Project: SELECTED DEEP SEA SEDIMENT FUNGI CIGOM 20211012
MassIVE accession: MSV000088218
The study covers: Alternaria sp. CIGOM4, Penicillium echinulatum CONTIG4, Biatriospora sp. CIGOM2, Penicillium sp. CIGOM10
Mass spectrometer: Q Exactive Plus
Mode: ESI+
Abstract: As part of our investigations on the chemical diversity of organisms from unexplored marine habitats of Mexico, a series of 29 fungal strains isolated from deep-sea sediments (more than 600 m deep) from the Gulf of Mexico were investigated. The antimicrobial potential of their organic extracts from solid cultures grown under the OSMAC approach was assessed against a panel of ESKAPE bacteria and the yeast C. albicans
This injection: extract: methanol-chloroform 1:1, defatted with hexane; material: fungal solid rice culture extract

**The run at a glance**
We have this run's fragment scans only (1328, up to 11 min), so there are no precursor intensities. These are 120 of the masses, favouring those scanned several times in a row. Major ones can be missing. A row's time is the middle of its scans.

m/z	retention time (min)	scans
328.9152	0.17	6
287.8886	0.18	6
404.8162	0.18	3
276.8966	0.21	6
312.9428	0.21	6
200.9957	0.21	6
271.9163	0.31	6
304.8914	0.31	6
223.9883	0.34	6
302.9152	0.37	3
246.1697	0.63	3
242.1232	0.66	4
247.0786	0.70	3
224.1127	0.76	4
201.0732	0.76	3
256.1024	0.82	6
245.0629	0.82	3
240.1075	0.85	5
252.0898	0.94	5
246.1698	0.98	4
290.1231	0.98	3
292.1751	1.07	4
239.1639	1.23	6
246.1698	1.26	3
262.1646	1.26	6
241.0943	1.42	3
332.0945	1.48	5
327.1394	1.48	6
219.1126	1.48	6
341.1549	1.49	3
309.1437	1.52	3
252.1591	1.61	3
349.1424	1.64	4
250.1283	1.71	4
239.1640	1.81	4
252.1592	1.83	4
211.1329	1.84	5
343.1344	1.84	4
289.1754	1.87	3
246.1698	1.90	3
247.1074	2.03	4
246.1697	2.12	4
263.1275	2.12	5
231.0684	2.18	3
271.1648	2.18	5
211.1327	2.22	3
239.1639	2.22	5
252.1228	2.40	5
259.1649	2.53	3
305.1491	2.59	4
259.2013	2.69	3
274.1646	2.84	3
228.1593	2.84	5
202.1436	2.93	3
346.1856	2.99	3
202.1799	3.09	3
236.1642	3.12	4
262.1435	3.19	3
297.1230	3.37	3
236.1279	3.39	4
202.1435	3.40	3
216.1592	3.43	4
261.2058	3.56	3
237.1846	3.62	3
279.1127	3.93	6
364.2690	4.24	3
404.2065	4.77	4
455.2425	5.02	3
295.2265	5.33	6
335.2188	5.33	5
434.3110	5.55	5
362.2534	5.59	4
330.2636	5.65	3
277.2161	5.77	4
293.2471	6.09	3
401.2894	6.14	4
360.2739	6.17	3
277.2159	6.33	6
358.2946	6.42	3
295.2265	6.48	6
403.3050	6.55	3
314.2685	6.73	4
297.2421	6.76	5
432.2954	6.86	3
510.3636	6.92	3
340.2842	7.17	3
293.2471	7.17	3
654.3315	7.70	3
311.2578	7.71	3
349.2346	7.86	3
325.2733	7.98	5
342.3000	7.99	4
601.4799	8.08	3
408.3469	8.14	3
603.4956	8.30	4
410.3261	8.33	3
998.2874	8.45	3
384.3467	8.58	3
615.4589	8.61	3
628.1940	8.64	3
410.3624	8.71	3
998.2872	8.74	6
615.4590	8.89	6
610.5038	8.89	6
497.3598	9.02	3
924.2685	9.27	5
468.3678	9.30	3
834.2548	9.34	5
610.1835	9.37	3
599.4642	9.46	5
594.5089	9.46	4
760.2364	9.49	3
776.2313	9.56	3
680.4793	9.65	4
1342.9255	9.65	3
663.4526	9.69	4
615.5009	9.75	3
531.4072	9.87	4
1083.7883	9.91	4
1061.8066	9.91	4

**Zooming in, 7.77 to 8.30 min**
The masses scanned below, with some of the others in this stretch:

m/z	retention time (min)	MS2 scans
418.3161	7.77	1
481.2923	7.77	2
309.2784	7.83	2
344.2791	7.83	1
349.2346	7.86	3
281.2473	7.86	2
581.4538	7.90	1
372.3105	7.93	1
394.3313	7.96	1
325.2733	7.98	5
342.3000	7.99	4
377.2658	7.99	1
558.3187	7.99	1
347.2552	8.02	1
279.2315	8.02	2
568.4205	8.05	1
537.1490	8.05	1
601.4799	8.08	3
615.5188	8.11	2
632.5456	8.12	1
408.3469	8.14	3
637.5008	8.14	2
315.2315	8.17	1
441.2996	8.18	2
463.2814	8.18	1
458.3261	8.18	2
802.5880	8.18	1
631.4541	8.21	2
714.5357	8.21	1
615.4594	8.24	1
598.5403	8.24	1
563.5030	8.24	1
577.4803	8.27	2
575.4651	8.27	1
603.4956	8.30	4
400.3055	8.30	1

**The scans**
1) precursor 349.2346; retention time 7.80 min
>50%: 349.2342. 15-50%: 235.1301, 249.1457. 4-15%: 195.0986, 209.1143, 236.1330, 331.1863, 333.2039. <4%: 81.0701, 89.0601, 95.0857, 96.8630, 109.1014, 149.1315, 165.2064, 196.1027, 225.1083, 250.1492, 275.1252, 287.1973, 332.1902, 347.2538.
C19H34NaO4+; most likely C19H34O4 as [M+Na]+. No structure assigned. Another ion of the same compound would help confirm this.
Annotated peaks: 349.2342 = C19H34NaO4+ (precursor) | 333.2039 = C18H30NaO4+ loss of CH4 | 249.1457 = C13H22NaO3+ loss of C6H12O | 235.1301 = C12H20NaO3+ loss of C7H14O | 209.1143 = C10H18NaO3+ loss of C9H16O | 195.0986 = C9H16NaO3+ loss of C10H18O

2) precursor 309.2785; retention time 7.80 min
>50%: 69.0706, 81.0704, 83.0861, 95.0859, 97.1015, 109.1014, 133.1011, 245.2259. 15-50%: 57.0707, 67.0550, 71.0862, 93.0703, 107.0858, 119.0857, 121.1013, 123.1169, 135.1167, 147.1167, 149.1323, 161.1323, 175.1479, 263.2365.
C20H37O2+; most likely C20H36O2 as [M+H]+. No structure assigned.
Annotated peaks: 263.2365 = C18H31O+ loss of C2H6O | 245.2259 = C18H29+ | 161.1323 = C12H17+ | 149.1323 = C11H17+ loss of C9H20O2 | 147.1167 = C11H15+ | 133.1011 = C10H13+ | 123.1169 = C9H15+ loss of C11H22O2 | 119.0857 = C9H11+ | 109.1014 = C8H13+ | 107.0858 = C8H11+ | 97.1015 = C7H13+ | 95.0859 = C7H11+ | 93.0703 = C7H9+ | 83.0861 = C6H11+ | 81.0704 = C6H9+ | 71.0862 = C5H11+ | 69.0706 = C5H9+ | 67.0550 = C5H7+ | 57.0707 = C4H9+

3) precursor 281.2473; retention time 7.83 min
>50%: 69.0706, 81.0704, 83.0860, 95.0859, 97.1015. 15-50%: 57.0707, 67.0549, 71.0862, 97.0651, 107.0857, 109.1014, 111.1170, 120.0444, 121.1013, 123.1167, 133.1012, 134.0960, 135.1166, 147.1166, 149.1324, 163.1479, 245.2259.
Ion formula C18H33O2+; adduct and structure open.
Annotated peaks: 245.2259 = C18H29+ loss of 2 H2O | 163.1479 = C12H19+ loss of C6H14O2 | 149.1324 = C11H17+ loss of C7H16O2 | 147.1166 = C11H15+ | 133.1012 = C10H13+ | 123.1167 = C9H15+ loss of C9H18O2 | 111.1170 = C8H15+ loss of C10H18O2 | 109.1014 = C8H13+ loss of C10H20O2 | 107.0857 = C8H11+ loss of C10H22O2 | 97.1015 = C7H13+ loss of C11H20O2 | 97.0651 = C6H9O+ loss of C12H24O | 95.0859 = C7H11+ loss of C11H22O2 | 83.0860 = C6H11+ loss of C12H22O2 | 81.0704 = C6H9+ | 71.0862 = C5H11+ | 69.0706 = C5H9+ | 67.0549 = C5H7+ | 57.0707 = C4H9+

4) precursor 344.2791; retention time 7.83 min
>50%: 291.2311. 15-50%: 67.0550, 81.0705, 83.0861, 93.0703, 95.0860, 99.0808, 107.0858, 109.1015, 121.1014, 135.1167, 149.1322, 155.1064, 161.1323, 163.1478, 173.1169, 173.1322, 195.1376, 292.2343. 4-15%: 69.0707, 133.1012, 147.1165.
Appears at about the same time as scan 1, and together they fit one molecule, C19H34O4, as [M+Na]+ there and [M+NH4]+ here. The ion is then C19H38NO4+.
Annotated peaks: 173.1322 = C13H17+ | 173.1169 = C9H17O3+ loss of C10H21NO | 163.1478 = C12H19+ | 161.1323 = C12H17+ | 155.1064 = C9H15O2+ loss of C10H23NO2 | 149.1322 = C11H17+ | 147.1165 = C11H15+ | 133.1012 = C10H13+ | 109.1015 = C8H13+ | 107.0858 = C8H11+ | 99.0808 = C6H11O+ | 95.0860 = C7H11+ | 93.0703 = C7H9+ | 83.0861 = C6H11+ | 81.0705 = C6H9+ | 69.0707 = C5H9+ | 67.0550 = C5H7+

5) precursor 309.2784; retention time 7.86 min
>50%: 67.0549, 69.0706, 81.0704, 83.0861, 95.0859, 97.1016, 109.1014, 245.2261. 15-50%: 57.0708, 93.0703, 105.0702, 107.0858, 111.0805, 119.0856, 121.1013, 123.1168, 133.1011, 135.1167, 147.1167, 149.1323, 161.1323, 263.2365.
Ion formula C20H37O2+; adduct and structure open.
Annotated peaks: 263.2365 = C18H31O+ loss of C2H6O | 245.2261 = C18H29+ | 161.1323 = C12H17+ | 149.1323 = C11H17+ loss of C9H20O2 | 147.1167 = C11H15+ | 133.1011 = C10H13+ | 123.1168 = C9H15+ loss of C11H22O2 | 119.0856 = C9H11+ | 111.0805 = C7H11O+ loss of C13H26O | 109.1014 = C8H13+ | 107.0858 = C8H11+ | 105.0702 = C8H9+ | 97.1016 = C7H13+ | 95.0859 = C7H11+ | 93.0703 = C7H9+ | 83.0861 = C6H11+ | 81.0704 = C6H9+ | 69.0706 = C5H9+ | 67.0549 = C5H7+ | 57.0708 = C4H9+

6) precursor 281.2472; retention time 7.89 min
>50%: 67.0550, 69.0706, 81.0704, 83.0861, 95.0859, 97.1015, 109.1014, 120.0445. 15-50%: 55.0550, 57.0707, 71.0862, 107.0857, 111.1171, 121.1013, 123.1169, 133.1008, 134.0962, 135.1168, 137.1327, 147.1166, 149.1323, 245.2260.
Ion formula C18H33O2+; adduct and structure open. Likely class: Fatty Acyls.
Annotated peaks: 245.2260 = C18H29+ loss of 2 H2O | 149.1323 = C11H17+ loss of C7H16O2 | 147.1166 = C11H15+ | 137.1327 = C10H17+ loss of C8H16O2 | 133.1008 = C10H13+ | 123.1169 = C9H15+ loss of C9H18O2 | 111.1171 = C8H15+ loss of C10H18O2 | 109.1014 = C8H13+ loss of C10H20O2 | 107.0857 = C8H11+ loss of C10H22O2 | 97.1015 = C7H13+ loss of C11H20O2 | 95.0859 = C7H11+ loss of C11H22O2 | 83.0861 = C6H11+ loss of C12H22O2 | 81.0704 = C6H9+ | 71.0862 = C5H11+ | 69.0706 = C5H9+ | 67.0550 = C5H7+ | 57.0707 = C4H9+ | 55.0550 = C4H7+

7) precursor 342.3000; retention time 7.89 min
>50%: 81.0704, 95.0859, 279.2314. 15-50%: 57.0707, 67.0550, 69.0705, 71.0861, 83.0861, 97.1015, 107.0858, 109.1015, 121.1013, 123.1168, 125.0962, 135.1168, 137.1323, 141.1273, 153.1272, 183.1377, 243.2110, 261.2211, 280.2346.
C20H40NO3+; most likely C20H36O3 as [M+NH4]+. No structure assigned.
Annotated peaks: 279.2314 = C18H31O2+ | 261.2211 = C18H29O+ | 243.2110 = C18H27+ | 183.1377 = C11H19O2+ loss of C9H21NO | 153.1272 = C10H17O+ loss of C10H23NO2 | 141.1273 = C9H17O+ | 137.1323 = C10H17+ | 125.0962 = C8H13O+ | 123.1168 = C9H15+ | 109.1015 = C8H13+ | 107.0858 = C8H11+ | 97.1015 = C7H13+ | 95.0859 = C7H11+ | 83.0861 = C6H11+ | 81.0704 = C6H9+ | 71.0861 = C5H11+ | 69.0705 = C5H9+ | 67.0550 = C5H7+ | 57.0707 = C4H9+

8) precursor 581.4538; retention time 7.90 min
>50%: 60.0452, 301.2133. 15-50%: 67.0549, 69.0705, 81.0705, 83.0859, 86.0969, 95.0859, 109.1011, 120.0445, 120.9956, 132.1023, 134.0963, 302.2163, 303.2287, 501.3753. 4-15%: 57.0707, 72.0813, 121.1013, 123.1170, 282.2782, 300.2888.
By mass alone: 134.0963 C9H12N+, 132.1023 C6H14NO2+, 123.1170 C9H15+, 109.1011 C8H13+, 95.0859 C7H11+, 86.0969 C5H12N+, 83.0859 C6H11+, 72.0813 C4H10N+. Commonly read as 86.0969 (leucine or isoleucine immonium), though other structures fit. No confident formula. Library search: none.

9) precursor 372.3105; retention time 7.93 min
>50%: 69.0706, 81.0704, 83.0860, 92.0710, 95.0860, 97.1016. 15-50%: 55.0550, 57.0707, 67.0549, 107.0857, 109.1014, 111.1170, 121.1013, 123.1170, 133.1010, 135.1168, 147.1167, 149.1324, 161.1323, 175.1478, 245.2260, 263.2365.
Ion formula C21H42NO4+; adduct and structure open.
Annotated peaks: 263.2365 = C18H31O+ | 245.2260 = C18H29+ | 175.1478 = C13H19+ | 161.1323 = C12H17+ | 149.1324 = C11H17+ | 147.1167 = C11H15+ | 133.1010 = C10H13+ | 123.1170 = C9H15+ | 111.1170 = C8H15+ | 109.1014 = C8H13+ | 107.0857 = C8H11+ | 97.1016 = C7H13+ | 95.0860 = C7H11+ | 83.0860 = C6H11+ | 81.0704 = C6H9+ | 69.0706 = C5H9+ | 67.0549 = C5H7+ | 57.0707 = C4H9+ | 55.0550 = C4H7+

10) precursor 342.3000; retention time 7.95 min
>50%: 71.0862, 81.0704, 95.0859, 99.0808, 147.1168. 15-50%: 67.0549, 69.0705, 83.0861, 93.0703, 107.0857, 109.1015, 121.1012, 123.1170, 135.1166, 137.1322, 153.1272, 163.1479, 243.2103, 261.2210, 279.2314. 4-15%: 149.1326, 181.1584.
C20H40NO3+; most likely C20H36O3 as [M+NH4]+. No structure assigned.
Annotated peaks: 279.2314 = C18H31O2+ | 261.2210 = C18H29O+ | 243.2103 = C18H27+ | 181.1584 = C12H21O+ loss of C8H19NO2 | 163.1479 = C12H19+ | 153.1272 = C10H17O+ loss of C10H23NO2 | 149.1326 = C11H17+ | 147.1168 = C11H15+ | 137.1322 = C10H17+ | 123.1170 = C9H15+ | 109.1015 = C8H13+ | 107.0857 = C8H11+ | 99.0808 = C6H11O+ | 95.0859 = C7H11+ | 93.0703 = C7H9+ | 83.0861 = C6H11+ | 81.0704 = C6H9+ | 71.0862 = C5H11+ | 69.0705 = C5H9+ | 67.0549 = C5H7+

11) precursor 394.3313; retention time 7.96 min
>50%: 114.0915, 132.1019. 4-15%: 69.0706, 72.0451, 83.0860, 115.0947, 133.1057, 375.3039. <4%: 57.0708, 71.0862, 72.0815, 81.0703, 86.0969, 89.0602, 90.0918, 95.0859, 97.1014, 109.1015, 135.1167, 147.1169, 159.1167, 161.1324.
C24H44NO3+; most likely C24H43NO3 as [M+H]+. No structure assigned.
Annotated peaks: 132.1019 = C6H14NO2+ | 114.0915 = C6H12NO+ | 83.0860 = C6H11+ | 72.0451 = C3H6NO+ | 69.0706 = C5H9+

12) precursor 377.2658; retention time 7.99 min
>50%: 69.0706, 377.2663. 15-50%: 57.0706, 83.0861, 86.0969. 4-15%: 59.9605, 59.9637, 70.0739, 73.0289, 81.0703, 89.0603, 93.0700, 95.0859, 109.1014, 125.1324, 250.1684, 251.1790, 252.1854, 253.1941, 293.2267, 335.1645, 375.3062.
By mass alone: 125.1324 C9H17+, 109.1014 C8H13+, 95.0859 C7H11+, 93.0700 C7H9+, 89.0603 C4H9O2+, 86.0969 C5H12N+, 83.0861 C6H11+, 81.0703 C6H9+, 73.0289 C3H5O2+. Commonly read as 86.0969 (leucine or isoleucine immonium), though other structures fit. No confident formula. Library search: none.

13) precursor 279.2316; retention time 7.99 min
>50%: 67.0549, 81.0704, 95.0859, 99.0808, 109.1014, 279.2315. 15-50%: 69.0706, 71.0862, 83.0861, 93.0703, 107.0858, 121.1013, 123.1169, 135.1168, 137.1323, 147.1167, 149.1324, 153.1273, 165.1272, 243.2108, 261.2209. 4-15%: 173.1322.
Ion formula C18H31O2+; adduct and structure open.
Annotated peaks: 279.2315 = C18H31O2+ (precursor) | 261.2209 = C18H29O+ loss of H2O | 243.2108 = C18H27+ loss of 2 H2O | 165.1272 = C11H17O+ loss of C7H14O | 153.1273 = C10H17O+ loss of C8H14O | 149.1324 = C11H17+ loss of C7H14O2 | 147.1167 = C11H15+ loss of C7H16O2 | 137.1323 = C10H17+ loss of C8H14O2 | 123.1169 = C9H15+ loss of C9H16O2 | 109.1014 = C8H13+ loss of C10H18O2 | 107.0858 = C8H11+ loss of C10H20O2 | 99.0808 = C6H11O+ loss of C12H20O | 95.0859 = C7H11+ loss of C11H20O2 | 93.0703 = C7H9+ loss of C11H22O2 | 83.0861 = C6H11+ loss of C12H20O2 | 81.0704 = C6H9+ loss of C12H22O2 | 71.0862 = C5H11+ | 69.0706 = C5H9+ | 67.0549 = C5H7+

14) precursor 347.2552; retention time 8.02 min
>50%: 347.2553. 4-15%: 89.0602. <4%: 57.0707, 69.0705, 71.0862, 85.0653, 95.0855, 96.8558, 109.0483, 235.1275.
Appears at about the same time as scan 7, and the two masses fit one molecule, C20H36O3, as [M+NH4]+ there and [M+Na]+ here. The ion is then C20H36NaO3+.
Annotated peaks: 347.2553 = C20H36NaO3+ (precursor) | 95.0855 = C7H11+ | 85.0653 = C5H9O+ | 71.0862 = C5H11+ | 69.0705 = C5H9+ | 57.0707 = C4H9+

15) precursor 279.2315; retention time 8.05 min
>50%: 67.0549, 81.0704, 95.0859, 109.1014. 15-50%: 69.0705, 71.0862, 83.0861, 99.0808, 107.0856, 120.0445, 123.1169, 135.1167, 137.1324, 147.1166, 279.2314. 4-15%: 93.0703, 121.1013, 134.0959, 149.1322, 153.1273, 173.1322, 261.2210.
Ion formula C18H31O2+; adduct and structure open.
Annotated peaks: 279.2314 = C18H31O2+ (precursor) | 261.2210 = C18H29O+ loss of H2O | 153.1273 = C10H17O+ loss of C8H14O | 149.1322 = C11H17+ loss of C7H14O2 | 147.1166 = C11H15+ loss of C7H16O2 | 137.1324 = C10H17+ loss of C8H14O2 | 123.1169 = C9H15+ loss of C9H16O2 | 109.1014 = C8H13+ loss of C10H18O2 | 107.0856 = C8H11+ loss of C10H20O2 | 99.0808 = C6H11O+ loss of C12H20O | 95.0859 = C7H11+ loss of C11H20O2 | 93.0703 = C7H9+ loss of C11H22O2 | 83.0861 = C6H11+ loss of C12H20O2 | 81.0704 = C6H9+ loss of C12H22O2 | 71.0862 = C5H11+ | 69.0705 = C5H9+ | 67.0549 = C5H7+

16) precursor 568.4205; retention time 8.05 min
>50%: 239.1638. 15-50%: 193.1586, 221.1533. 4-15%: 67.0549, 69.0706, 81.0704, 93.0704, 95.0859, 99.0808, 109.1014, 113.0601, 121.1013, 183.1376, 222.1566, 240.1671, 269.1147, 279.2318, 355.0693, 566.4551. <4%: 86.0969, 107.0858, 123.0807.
Ion formula probably C32H58NO7+.
Annotated peaks: 279.2318 = C18H31O2+ | 239.1638 = C14H23O3+ | 221.1533 = C14H21O2+ | 193.1586 = C13H21O+ | 183.1376 = C11H19O2+ | 113.0601 = C6H9O2+ | 109.1014 = C8H13+ | 99.0808 = C6H11O+ | 95.0859 = C7H11+ | 93.0704 = C7H9+ | 81.0704 = C6H9+ | 69.0706 = C5H9+ | 67.0549 = C5H7+

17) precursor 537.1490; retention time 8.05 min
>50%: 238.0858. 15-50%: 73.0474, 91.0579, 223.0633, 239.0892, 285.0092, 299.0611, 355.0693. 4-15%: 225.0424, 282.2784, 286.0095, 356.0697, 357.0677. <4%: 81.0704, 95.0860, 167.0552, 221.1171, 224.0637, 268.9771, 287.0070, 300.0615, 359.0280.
Reads as siloxane background ion. A better scan would help confirm this.

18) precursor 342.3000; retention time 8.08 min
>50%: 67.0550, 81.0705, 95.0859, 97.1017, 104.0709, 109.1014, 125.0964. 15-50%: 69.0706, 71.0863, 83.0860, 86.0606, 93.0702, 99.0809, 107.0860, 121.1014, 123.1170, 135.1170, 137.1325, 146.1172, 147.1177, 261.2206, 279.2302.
Ion formula C20H40NO3+; adduct and structure open.
Annotated peaks: 147.1177 = C11H15+ | 137.1325 = C10H17+ | 125.0964 = C8H13O+ | 123.1170 = C9H15+ | 109.1014 = C8H13+ | 107.0860 = C8H11+ | 99.0809 = C6H11O+ | 97.1017 = C7H13+ | 95.0859 = C7H11+ | 93.0702 = C7H9+ | 83.0860 = C6H11+ | 81.0705 = C6H9+ | 71.0863 = C5H11+ | 69.0706 = C5H9+ | 67.0550 = C5H7+

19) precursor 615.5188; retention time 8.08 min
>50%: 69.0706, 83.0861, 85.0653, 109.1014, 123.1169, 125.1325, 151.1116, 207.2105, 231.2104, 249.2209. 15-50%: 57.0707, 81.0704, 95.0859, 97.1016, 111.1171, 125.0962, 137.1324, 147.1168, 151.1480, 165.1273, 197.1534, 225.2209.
By mass alone: 165.1273 C11H17O+, 151.1480 C11H19+, 151.1116 C10H15O+, 147.1168 C11H15+, 137.1324 C10H17+, 125.1325 C9H17+, 125.0962 C8H13O+, 123.1169 C9H15+, 111.1171 C8H15+, 109.1014 C8H13+, 97.1016 C7H13+, 95.0859 C7H11+, 85.0653 C5H9O+, 83.0861 C6H11+, 81.0704 C6H9+. No confident formula. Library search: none.

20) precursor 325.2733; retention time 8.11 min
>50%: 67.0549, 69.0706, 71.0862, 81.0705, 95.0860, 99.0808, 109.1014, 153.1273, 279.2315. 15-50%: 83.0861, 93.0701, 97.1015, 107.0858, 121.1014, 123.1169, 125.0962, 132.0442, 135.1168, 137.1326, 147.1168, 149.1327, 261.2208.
This mass peaks at the same time as that of scan 7, and together they fit one molecule, C20H36O3, as [M+NH4]+ there and [M+H]+ here. So this ion is probably C20H37O3+.
Annotated peaks: 279.2315 = C18H31O2+ loss of C2H6O | 261.2208 = C18H29O+ | 153.1273 = C10H17O+ loss of C10H20O2 | 149.1327 = C11H17+ loss of C9H20O3 | 147.1168 = C11H15+ | 137.1326 = C10H17+ loss of C10H20O3 | 125.0962 = C8H13O+ | 123.1169 = C9H15+ | 109.1014 = C8H13+ | 107.0858 = C8H11+ | 99.0808 = C6H11O+ | 97.1015 = C7H13+ | 95.0860 = C7H11+ | 93.0701 = C7H9+ | 83.0861 = C6H11+ | 81.0705 = C6H9+ | 71.0862 = C5H11+ | 69.0706 = C5H9+ | 67.0549 = C5H7+

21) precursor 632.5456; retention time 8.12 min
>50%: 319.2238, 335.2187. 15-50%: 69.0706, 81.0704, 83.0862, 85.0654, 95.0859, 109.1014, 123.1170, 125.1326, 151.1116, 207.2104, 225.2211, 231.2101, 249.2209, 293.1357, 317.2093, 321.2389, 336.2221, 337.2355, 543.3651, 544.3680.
By mass alone: 151.1116 C10H15O+, 125.1326 C9H17+, 123.1170 C9H15+, 109.1014 C8H13+, 95.0859 C7H11+, 85.0654 C5H9O+, 81.0704 C6H9+. No confident formula. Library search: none.

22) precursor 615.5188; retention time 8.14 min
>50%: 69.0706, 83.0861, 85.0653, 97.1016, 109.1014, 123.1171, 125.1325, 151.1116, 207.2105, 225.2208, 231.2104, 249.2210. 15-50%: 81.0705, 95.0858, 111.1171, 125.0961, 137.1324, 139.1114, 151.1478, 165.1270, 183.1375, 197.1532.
By mass alone: 151.1116 C10H15O+, 137.1324 C10H17+, 125.1325 C9H17+, 125.0961 C8H13O+, 123.1171 C9H15+, 111.1171 C8H15+, 109.1014 C8H13+, 97.1016 C7H13+, 95.0858 C7H11+, 85.0653 C5H9O+, 83.0861 C6H11+. No confident formula. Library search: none.

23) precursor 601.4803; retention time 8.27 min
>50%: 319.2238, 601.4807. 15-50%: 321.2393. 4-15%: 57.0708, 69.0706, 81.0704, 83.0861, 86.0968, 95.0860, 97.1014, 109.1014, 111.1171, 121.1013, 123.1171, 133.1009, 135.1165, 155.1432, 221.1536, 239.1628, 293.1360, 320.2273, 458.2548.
Ion formula probably C36H66NaO5+. Another ion of the same compound would help confirm this.

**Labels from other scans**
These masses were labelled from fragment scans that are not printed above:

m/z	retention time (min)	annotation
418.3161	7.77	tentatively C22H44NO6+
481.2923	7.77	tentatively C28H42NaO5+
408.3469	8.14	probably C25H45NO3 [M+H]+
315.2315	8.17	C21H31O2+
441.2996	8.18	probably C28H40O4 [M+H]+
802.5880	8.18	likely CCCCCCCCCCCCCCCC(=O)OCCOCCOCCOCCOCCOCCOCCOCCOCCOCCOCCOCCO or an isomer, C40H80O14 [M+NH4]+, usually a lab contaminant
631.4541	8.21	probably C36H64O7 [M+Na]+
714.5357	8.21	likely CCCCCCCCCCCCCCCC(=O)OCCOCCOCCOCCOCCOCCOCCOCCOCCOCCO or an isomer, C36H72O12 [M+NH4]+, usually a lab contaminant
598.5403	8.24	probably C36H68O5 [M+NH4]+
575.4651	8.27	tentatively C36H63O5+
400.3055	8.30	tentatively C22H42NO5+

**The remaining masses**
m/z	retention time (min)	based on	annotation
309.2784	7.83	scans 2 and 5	probably C20H36O2 [M+H]+
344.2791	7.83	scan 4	probably C19H34O4 [M+NH4]+
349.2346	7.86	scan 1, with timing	probably [M+Na]+ of the molecule that gives 344.2791 (C19H34O4)
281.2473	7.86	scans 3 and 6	C18H33O2+
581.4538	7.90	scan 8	no label
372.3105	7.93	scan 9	C21H42NO4+
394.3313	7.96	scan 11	probably C24H43NO3 [M+H]+
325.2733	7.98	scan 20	probably C20H36O3 [M+H]+
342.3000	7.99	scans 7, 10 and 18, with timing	probably [M+NH4]+ of the molecule that gives 325.2733 (C20H36O3)
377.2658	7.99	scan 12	no label
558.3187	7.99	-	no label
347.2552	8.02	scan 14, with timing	probably [M+Na]+ of the molecule that gives 325.2733 (C20H36O3)
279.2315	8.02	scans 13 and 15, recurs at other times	C18H31O2+ (perhaps background, or a peak's tail)
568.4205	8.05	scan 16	tentatively C32H58NO7+
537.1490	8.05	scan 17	probably a siloxane background ion
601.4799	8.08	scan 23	tentatively C36H66NaO5+
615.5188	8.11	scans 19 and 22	no label
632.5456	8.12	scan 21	no label
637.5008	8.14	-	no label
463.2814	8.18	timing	probably [M+Na]+ of the molecule that gives 441.2996 (C28H40O4)
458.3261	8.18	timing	probably [M+NH4]+ of the molecule that gives 441.2996 (C28H40O4)
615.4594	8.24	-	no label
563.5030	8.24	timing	probably [M+H-H2O]+ of the molecule that gives 598.5403 (C36H68O5)
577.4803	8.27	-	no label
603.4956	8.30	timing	probably [M+Na]+ of the molecule that gives 598.5403 (C36H68O5)

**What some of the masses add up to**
- At 7.83 min, 2 masses probably come from one molecule, C19H34O4: 344.2791 [M+NH4]+ and 349.2346 [M+Na]+.
- At 7.98 min, 3 masses probably come from one molecule, C20H36O3: 325.2733 [M+H]+, 347.2552 [M+Na]+ and 342.3000 [M+NH4]+.
- At 8.18 min, 3 masses probably come from one molecule, C28H40O4: 441.2996 [M+H]+, 463.2814 [M+Na]+ and 458.3261 [M+NH4]+.
- At 8.24 min, 3 masses probably come from one molecule, C36H68O5: 598.5403 [M+NH4]+, 603.4956 [M+Na]+ and 563.5030 [M+H-H2O]+.